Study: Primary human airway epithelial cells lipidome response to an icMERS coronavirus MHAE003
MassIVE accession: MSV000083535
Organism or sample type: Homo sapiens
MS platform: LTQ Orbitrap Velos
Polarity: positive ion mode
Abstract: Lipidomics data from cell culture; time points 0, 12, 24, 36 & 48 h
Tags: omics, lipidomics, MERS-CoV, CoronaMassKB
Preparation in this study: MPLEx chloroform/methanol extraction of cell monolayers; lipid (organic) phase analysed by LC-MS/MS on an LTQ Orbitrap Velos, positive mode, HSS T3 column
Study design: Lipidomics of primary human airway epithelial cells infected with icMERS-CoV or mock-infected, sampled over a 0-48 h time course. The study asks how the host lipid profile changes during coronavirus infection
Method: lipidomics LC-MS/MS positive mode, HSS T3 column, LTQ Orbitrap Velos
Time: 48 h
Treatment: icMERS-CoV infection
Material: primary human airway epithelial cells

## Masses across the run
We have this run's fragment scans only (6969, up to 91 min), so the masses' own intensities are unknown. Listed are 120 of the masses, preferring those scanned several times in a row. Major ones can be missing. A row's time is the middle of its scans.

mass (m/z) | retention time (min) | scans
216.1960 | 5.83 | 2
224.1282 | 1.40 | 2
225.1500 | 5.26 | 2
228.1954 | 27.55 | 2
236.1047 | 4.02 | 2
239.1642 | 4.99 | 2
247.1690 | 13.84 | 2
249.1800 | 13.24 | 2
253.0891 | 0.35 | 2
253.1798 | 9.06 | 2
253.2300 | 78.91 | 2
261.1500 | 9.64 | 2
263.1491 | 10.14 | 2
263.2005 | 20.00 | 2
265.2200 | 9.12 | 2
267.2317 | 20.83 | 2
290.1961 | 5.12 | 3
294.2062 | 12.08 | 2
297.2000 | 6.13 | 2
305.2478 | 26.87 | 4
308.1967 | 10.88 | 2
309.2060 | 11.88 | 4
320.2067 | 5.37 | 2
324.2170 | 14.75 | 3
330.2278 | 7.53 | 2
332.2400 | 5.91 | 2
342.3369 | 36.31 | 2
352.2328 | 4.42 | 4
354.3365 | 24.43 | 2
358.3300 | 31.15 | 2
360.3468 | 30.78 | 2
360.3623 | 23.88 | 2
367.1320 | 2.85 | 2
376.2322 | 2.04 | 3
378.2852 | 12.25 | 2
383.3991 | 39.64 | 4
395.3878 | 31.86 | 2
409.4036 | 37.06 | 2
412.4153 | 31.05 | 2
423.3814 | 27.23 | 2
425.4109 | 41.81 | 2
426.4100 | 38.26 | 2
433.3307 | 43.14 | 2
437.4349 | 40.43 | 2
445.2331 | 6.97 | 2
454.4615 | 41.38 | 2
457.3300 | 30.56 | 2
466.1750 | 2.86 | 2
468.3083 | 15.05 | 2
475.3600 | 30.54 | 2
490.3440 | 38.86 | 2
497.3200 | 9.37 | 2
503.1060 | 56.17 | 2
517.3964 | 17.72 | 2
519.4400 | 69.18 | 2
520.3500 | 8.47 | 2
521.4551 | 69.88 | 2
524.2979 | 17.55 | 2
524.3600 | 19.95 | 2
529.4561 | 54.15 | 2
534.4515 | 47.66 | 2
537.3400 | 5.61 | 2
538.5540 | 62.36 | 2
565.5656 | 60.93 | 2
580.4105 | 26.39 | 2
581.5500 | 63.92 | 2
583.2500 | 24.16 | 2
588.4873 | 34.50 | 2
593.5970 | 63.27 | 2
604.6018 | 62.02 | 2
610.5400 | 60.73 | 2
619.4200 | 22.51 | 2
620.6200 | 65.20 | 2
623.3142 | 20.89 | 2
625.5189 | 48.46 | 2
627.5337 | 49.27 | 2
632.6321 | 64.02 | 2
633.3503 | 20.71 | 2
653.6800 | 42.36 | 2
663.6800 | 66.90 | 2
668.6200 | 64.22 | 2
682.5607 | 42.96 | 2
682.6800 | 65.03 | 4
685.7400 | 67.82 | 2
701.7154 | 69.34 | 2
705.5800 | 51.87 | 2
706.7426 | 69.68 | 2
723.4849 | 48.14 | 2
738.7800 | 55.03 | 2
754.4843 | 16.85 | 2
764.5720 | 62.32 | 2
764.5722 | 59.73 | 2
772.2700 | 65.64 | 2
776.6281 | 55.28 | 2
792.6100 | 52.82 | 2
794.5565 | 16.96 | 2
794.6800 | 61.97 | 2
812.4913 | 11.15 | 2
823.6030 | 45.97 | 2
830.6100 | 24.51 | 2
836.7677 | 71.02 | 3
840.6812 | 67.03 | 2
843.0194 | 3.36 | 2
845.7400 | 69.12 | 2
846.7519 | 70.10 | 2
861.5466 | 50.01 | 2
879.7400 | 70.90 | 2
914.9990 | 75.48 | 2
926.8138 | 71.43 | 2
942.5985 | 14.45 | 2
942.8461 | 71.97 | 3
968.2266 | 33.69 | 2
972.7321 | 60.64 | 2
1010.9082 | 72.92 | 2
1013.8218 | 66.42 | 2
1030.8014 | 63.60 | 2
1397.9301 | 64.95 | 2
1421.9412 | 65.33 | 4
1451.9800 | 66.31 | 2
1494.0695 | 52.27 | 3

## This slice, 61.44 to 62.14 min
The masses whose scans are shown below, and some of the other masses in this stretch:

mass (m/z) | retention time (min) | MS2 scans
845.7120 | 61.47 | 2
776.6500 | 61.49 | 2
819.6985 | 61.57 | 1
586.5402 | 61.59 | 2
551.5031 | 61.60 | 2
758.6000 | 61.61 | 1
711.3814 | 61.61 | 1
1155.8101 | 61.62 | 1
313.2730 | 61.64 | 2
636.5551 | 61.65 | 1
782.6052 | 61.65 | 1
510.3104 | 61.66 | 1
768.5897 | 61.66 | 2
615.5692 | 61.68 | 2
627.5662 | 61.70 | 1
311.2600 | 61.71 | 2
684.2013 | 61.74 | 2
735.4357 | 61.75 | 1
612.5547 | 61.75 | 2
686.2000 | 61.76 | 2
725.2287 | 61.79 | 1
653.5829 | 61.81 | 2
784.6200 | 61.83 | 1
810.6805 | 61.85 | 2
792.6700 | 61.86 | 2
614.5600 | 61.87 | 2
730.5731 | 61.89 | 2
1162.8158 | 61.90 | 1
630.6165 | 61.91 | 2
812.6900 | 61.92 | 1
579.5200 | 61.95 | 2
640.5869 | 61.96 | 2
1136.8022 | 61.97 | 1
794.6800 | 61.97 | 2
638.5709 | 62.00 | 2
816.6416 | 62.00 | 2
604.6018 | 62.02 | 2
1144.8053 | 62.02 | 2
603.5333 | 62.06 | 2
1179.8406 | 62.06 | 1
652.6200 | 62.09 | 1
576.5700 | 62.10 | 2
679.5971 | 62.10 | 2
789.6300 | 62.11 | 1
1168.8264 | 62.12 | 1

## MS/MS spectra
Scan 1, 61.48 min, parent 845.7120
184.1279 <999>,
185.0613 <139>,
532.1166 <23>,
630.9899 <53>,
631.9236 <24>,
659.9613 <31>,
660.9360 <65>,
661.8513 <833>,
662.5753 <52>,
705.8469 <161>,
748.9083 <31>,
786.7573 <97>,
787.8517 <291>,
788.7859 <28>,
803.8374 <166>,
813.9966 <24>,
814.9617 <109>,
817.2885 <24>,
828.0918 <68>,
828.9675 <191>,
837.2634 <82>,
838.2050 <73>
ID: Composition C48H98N2O7P+; not identified further. This scan alone may not settle the call. Some main peaks are unassigned, so the spectrum may be mixed.

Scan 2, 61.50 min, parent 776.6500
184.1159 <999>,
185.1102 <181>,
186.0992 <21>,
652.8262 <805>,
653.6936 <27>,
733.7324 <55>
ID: Composition C44H91NO7P+; not identified further. This scan alone may not settle the call. Some main peaks are unassigned, so the spectrum may be mixed.

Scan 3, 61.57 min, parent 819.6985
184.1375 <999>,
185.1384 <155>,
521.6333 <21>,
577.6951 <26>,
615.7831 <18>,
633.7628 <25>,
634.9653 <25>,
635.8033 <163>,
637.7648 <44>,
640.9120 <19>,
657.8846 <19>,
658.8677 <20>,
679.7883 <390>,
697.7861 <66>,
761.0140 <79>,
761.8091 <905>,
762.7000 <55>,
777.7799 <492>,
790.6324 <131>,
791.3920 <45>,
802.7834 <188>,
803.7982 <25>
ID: Ion formula probably C46H96N2O7P+. This scan alone may not settle the call. Some main peaks are unassigned, so the spectrum may be mixed.

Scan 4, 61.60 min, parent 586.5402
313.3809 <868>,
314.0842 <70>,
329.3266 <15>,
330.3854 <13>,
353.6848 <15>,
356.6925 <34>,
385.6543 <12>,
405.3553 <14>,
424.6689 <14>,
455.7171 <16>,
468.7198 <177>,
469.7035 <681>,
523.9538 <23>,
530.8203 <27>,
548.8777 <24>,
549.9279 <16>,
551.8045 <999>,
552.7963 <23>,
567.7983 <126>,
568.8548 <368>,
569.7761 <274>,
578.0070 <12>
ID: Ion formula probably C35H72NO5+. This scan alone may not settle the call. Some main peaks are unassigned, so the spectrum may be mixed.

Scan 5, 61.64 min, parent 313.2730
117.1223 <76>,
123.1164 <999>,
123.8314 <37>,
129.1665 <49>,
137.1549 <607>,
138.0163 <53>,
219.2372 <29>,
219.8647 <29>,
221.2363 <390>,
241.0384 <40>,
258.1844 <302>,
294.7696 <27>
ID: Ion formula probably C19H37O3+. Some main peaks are unassigned, so the spectrum may be mixed.

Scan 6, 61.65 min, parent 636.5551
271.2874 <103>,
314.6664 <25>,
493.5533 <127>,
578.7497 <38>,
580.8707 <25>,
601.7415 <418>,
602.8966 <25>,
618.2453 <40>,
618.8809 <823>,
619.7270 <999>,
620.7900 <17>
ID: Reads as inorganic or metal-containing ion.

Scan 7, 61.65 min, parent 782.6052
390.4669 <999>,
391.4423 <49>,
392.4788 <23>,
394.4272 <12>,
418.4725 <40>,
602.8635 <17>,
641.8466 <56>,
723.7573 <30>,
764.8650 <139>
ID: Ion formula probably C45H85NO7P+. This scan alone may not settle the call. Some main peaks are unassigned, so the spectrum may be mixed.

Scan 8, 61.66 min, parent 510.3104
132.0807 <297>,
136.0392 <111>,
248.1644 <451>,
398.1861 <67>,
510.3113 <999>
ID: Likely Cyasorb, CCCCCCCCOc1ccc(-c2nc(-c3ccc(C)cc3C)nc(-c3ccc(C)cc3C)n2)c(O)c1 (C33H39N3O2, [M+H]+). Class: Phenol ethers.
Peaks: 510.3113 C33H40N3O2+ precursor; 398.1861 C25H24N3O2+; 248.1644 C15H22NO2+; 136.0392 C7H6NO2+; 132.0807 C9H10N+
Chance of each structure for C33H39N3O2 [M+H]+: Cyasorb, CCCCCCCCOc1ccc(-c2nc(-c3ccc(C)cc3C)nc(-c3ccc(C)cc3C)n2)c(O)c1, p=0.82; CCCCC(CC)COc1ccc(-c2nc(-c3ccc(C)cc3C)nc(-c3ccc(C)cc3C)n2)c(O)c1, p=0.03; something else, p=0.15

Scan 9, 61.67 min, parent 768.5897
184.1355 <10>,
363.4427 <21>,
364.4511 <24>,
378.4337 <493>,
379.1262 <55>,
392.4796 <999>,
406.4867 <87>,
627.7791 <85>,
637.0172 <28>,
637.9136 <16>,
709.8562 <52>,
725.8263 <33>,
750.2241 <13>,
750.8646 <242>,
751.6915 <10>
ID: Ion formula probably C44H83NO7P+. Some main peaks are unassigned, so the spectrum may be mixed.

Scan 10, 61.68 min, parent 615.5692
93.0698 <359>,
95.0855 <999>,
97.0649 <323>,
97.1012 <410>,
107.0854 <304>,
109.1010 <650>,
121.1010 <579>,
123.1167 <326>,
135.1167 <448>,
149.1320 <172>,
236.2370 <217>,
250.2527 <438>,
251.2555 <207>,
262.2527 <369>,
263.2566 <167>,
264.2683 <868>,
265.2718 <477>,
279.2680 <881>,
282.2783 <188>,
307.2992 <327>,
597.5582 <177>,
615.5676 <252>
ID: Tentative formulas, best first: C36H75N2O5+, score 0.63. Top candidate: [M+H]+ of C36H74N2O5. If C36H75N2O5+: peaks explained: 597.5582 C36H73N2O4+, 307.2992 C21H39O+, 282.2783 C18H36NO+, 279.2680 C19H35O+, 264.2683 C18H34N+, 262.2527 C18H32N+, 250.2527 C17H32N+, 236.2370 C16H30N+, 149.1320 C11H17+, 135.1167 C10H15+, 123.1167 C9H15+, 121.1010 C9H13+, 109.1010 C8H13+, 107.0854 C8H11+, 97.1012 C7H13+, 97.0649 C6H9O+, 95.0855 C7H11+, 93.0698 C7H9+. Precursor loses H2O to 597.5582.

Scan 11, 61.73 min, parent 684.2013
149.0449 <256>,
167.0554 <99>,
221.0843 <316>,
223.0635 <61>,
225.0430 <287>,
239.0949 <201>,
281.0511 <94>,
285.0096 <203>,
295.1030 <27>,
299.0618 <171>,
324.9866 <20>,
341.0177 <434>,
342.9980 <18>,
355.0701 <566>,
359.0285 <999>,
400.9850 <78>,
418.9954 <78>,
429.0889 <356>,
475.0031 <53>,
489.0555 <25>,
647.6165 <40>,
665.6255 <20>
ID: Reads as siloxane background ion.

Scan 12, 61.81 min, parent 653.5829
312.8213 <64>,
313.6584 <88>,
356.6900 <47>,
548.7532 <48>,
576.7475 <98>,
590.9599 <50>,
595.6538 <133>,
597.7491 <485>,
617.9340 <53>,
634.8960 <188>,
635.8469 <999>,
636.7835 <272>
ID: Reads as inorganic or metal-containing ion.

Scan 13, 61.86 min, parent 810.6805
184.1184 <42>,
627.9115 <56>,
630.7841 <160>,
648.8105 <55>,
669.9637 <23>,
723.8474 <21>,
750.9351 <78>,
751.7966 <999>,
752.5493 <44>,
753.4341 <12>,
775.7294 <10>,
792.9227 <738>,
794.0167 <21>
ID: Ion formula probably C48H92NO8+. Some main peaks are unassigned, so the spectrum may be mixed.

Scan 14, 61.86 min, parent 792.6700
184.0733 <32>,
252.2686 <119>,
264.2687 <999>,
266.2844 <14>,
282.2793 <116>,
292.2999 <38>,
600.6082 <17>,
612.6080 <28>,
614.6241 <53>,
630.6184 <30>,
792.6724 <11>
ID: Likely the lipid HexCer 42:2;O2 (C48H91NO8, [M+H-H2O]+).
Peaks: 792.6724 C48H90NO7+ precursor; 614.6241 C42H80NO+; 282.2793 C18H36NO+; 264.2687 C18H34N+; 252.2686 C17H34N+

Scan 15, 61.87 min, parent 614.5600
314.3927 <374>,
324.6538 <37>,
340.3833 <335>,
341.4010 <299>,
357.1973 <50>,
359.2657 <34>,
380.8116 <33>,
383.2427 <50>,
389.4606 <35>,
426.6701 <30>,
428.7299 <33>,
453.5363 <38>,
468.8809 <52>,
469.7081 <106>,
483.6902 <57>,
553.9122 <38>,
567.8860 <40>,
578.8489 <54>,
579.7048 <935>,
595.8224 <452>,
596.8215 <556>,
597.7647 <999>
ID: Reads as inorganic or metal-containing ion.

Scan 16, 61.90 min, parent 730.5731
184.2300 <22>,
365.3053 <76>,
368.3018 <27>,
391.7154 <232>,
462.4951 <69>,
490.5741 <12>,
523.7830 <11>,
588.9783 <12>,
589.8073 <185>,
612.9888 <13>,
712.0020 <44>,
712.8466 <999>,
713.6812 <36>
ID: Ion formula probably C41H81NO7P+. Some main peaks are unassigned, so the spectrum may be mixed.

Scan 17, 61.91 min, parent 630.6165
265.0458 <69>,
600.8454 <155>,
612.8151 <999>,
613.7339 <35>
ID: Composition C42H80NO2+; not identified further. This scan alone may not settle the call. Some main peaks are unassigned, so the spectrum may be mixed.

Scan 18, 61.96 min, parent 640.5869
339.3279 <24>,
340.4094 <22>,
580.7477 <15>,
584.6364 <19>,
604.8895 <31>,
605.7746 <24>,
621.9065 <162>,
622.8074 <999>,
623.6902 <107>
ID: Ion formula probably C39H78NO5+. Some main peaks are unassigned, so the spectrum may be mixed.

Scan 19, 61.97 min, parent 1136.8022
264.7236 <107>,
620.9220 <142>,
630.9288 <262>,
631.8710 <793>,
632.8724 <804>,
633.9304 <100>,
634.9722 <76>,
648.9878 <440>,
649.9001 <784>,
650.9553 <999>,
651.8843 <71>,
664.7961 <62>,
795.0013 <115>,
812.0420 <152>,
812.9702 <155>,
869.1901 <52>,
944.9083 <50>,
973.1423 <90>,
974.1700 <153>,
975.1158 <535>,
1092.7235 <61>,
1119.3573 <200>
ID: Ion formula probably C60H114NO18+. This ion alone may not settle the call. Some main peaks are unassigned, so the spectrum may be mixed.

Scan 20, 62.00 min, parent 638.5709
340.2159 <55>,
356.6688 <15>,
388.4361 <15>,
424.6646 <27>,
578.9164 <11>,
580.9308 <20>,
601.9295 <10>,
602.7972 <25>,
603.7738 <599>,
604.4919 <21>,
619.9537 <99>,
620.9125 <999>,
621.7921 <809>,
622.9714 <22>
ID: Composition C39H76NO5+; not identified further. This scan alone may not settle the call. Some main peaks are unassigned, so the spectrum may be mixed.

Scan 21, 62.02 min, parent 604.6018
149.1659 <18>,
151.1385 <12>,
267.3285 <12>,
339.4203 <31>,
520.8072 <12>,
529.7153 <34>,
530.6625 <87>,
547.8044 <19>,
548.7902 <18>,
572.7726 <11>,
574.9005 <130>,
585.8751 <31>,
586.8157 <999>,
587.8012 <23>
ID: Reads as inorganic or metal-containing ion.

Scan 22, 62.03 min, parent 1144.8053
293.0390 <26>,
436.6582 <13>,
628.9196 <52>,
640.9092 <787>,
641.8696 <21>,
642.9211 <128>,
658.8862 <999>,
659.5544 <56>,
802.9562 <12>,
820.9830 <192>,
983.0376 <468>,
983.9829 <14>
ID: Ion formula probably C62H114NO17+. This scan alone may not settle the call. Some main peaks are unassigned, so the spectrum may be mixed.

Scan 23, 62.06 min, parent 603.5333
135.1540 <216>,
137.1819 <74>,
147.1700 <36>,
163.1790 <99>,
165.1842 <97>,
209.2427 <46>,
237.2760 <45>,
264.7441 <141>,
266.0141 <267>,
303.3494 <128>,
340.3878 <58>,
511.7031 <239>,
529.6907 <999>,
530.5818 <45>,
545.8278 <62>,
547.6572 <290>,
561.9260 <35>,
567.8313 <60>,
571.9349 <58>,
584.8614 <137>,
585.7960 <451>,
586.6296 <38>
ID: Reads as inorganic or metal-containing ion.

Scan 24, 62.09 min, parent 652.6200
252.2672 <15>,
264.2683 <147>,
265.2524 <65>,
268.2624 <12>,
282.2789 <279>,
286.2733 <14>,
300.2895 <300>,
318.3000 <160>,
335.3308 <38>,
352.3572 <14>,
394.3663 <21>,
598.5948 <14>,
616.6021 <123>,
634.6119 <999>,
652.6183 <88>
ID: A weak lead: Cer 41:1;O3, C41H81NO4, [M+H]+.
Peaks: 652.6183 C41H82NO4+ precursor; 634.6119 C41H80NO3+ loss of H2O; 616.6021 C41H78NO2+ loss of 2 H2O; 318.3000 C18H40NO3+; 300.2895 C18H38NO2+; 282.2789 C18H36NO+; 265.2524 C18H33O+; 264.2683 C18H34N+

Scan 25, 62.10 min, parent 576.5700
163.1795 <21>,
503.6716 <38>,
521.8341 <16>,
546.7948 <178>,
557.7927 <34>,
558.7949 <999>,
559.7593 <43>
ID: Reads as inorganic or metal-containing ion.

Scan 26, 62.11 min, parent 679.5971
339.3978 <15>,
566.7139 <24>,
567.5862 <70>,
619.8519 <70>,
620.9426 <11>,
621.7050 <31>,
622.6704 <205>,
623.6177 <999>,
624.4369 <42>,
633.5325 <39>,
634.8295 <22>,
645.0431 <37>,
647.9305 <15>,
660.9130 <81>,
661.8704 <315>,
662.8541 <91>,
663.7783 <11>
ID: Reads as inorganic or metal-containing ion.

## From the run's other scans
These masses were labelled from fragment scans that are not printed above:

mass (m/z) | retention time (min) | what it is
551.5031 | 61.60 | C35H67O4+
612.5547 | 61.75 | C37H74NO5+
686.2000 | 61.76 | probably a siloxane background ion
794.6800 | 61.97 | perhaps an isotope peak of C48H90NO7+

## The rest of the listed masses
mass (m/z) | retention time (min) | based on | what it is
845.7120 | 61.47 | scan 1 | probably C48H98N2O7P+ (the spectrum may be mixed)
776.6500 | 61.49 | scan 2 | probably C44H91NO7P+ (the spectrum may be mixed)
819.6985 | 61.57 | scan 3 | tentatively C46H96N2O7P+ (the spectrum may be mixed)
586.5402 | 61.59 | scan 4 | tentatively C35H72NO5+ (the spectrum may be mixed)
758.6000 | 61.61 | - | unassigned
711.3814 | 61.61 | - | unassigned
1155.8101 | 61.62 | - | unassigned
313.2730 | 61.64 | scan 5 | tentatively C19H37O3+ (the spectrum may be mixed)
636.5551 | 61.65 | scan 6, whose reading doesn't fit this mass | unassigned
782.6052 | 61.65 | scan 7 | tentatively C45H85NO7P+ (the spectrum may be mixed)
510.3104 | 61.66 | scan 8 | likely Cyasorb, C33H39N3O2 [M+H]+, usually a lab contaminant
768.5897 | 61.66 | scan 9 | tentatively C44H83NO7P+ (the spectrum may be mixed)
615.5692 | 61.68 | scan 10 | unassigned
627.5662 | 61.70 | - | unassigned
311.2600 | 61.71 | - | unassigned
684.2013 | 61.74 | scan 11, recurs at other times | probably a siloxane background ion (perhaps background, or a peak's tail)
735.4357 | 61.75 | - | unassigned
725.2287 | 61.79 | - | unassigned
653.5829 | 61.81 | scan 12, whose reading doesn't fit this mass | unassigned
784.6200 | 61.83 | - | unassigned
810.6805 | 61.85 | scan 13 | tentatively C48H92NO8+ (the spectrum may be mixed)
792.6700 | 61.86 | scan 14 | likely HexCer 42:2;O2, C48H91NO8 [M+H-H2O]+
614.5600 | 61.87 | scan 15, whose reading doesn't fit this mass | unassigned
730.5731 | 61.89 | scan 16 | tentatively C41H81NO7P+ (the spectrum may be mixed)
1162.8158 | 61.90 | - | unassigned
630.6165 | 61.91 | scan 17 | probably C42H80NO2+ (the spectrum may be mixed)
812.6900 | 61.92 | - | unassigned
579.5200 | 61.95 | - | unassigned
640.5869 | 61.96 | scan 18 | tentatively C39H78NO5+ (the spectrum may be mixed)
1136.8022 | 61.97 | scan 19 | tentatively C60H114NO18+ (the spectrum may be mixed)
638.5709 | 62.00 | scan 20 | probably C39H76NO5+ (the spectrum may be mixed)
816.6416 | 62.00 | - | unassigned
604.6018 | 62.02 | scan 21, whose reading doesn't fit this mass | unassigned
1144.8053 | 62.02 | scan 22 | tentatively C62H114NO17+ (the spectrum may be mixed)
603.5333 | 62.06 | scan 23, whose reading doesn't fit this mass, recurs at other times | unassigned (perhaps background, or a peak's tail)
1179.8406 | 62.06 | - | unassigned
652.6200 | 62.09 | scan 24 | tentatively Cer 41:1;O3, C41H81NO4 [M+H]+
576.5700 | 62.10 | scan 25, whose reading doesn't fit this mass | unassigned
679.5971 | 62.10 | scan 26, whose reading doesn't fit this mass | unassigned
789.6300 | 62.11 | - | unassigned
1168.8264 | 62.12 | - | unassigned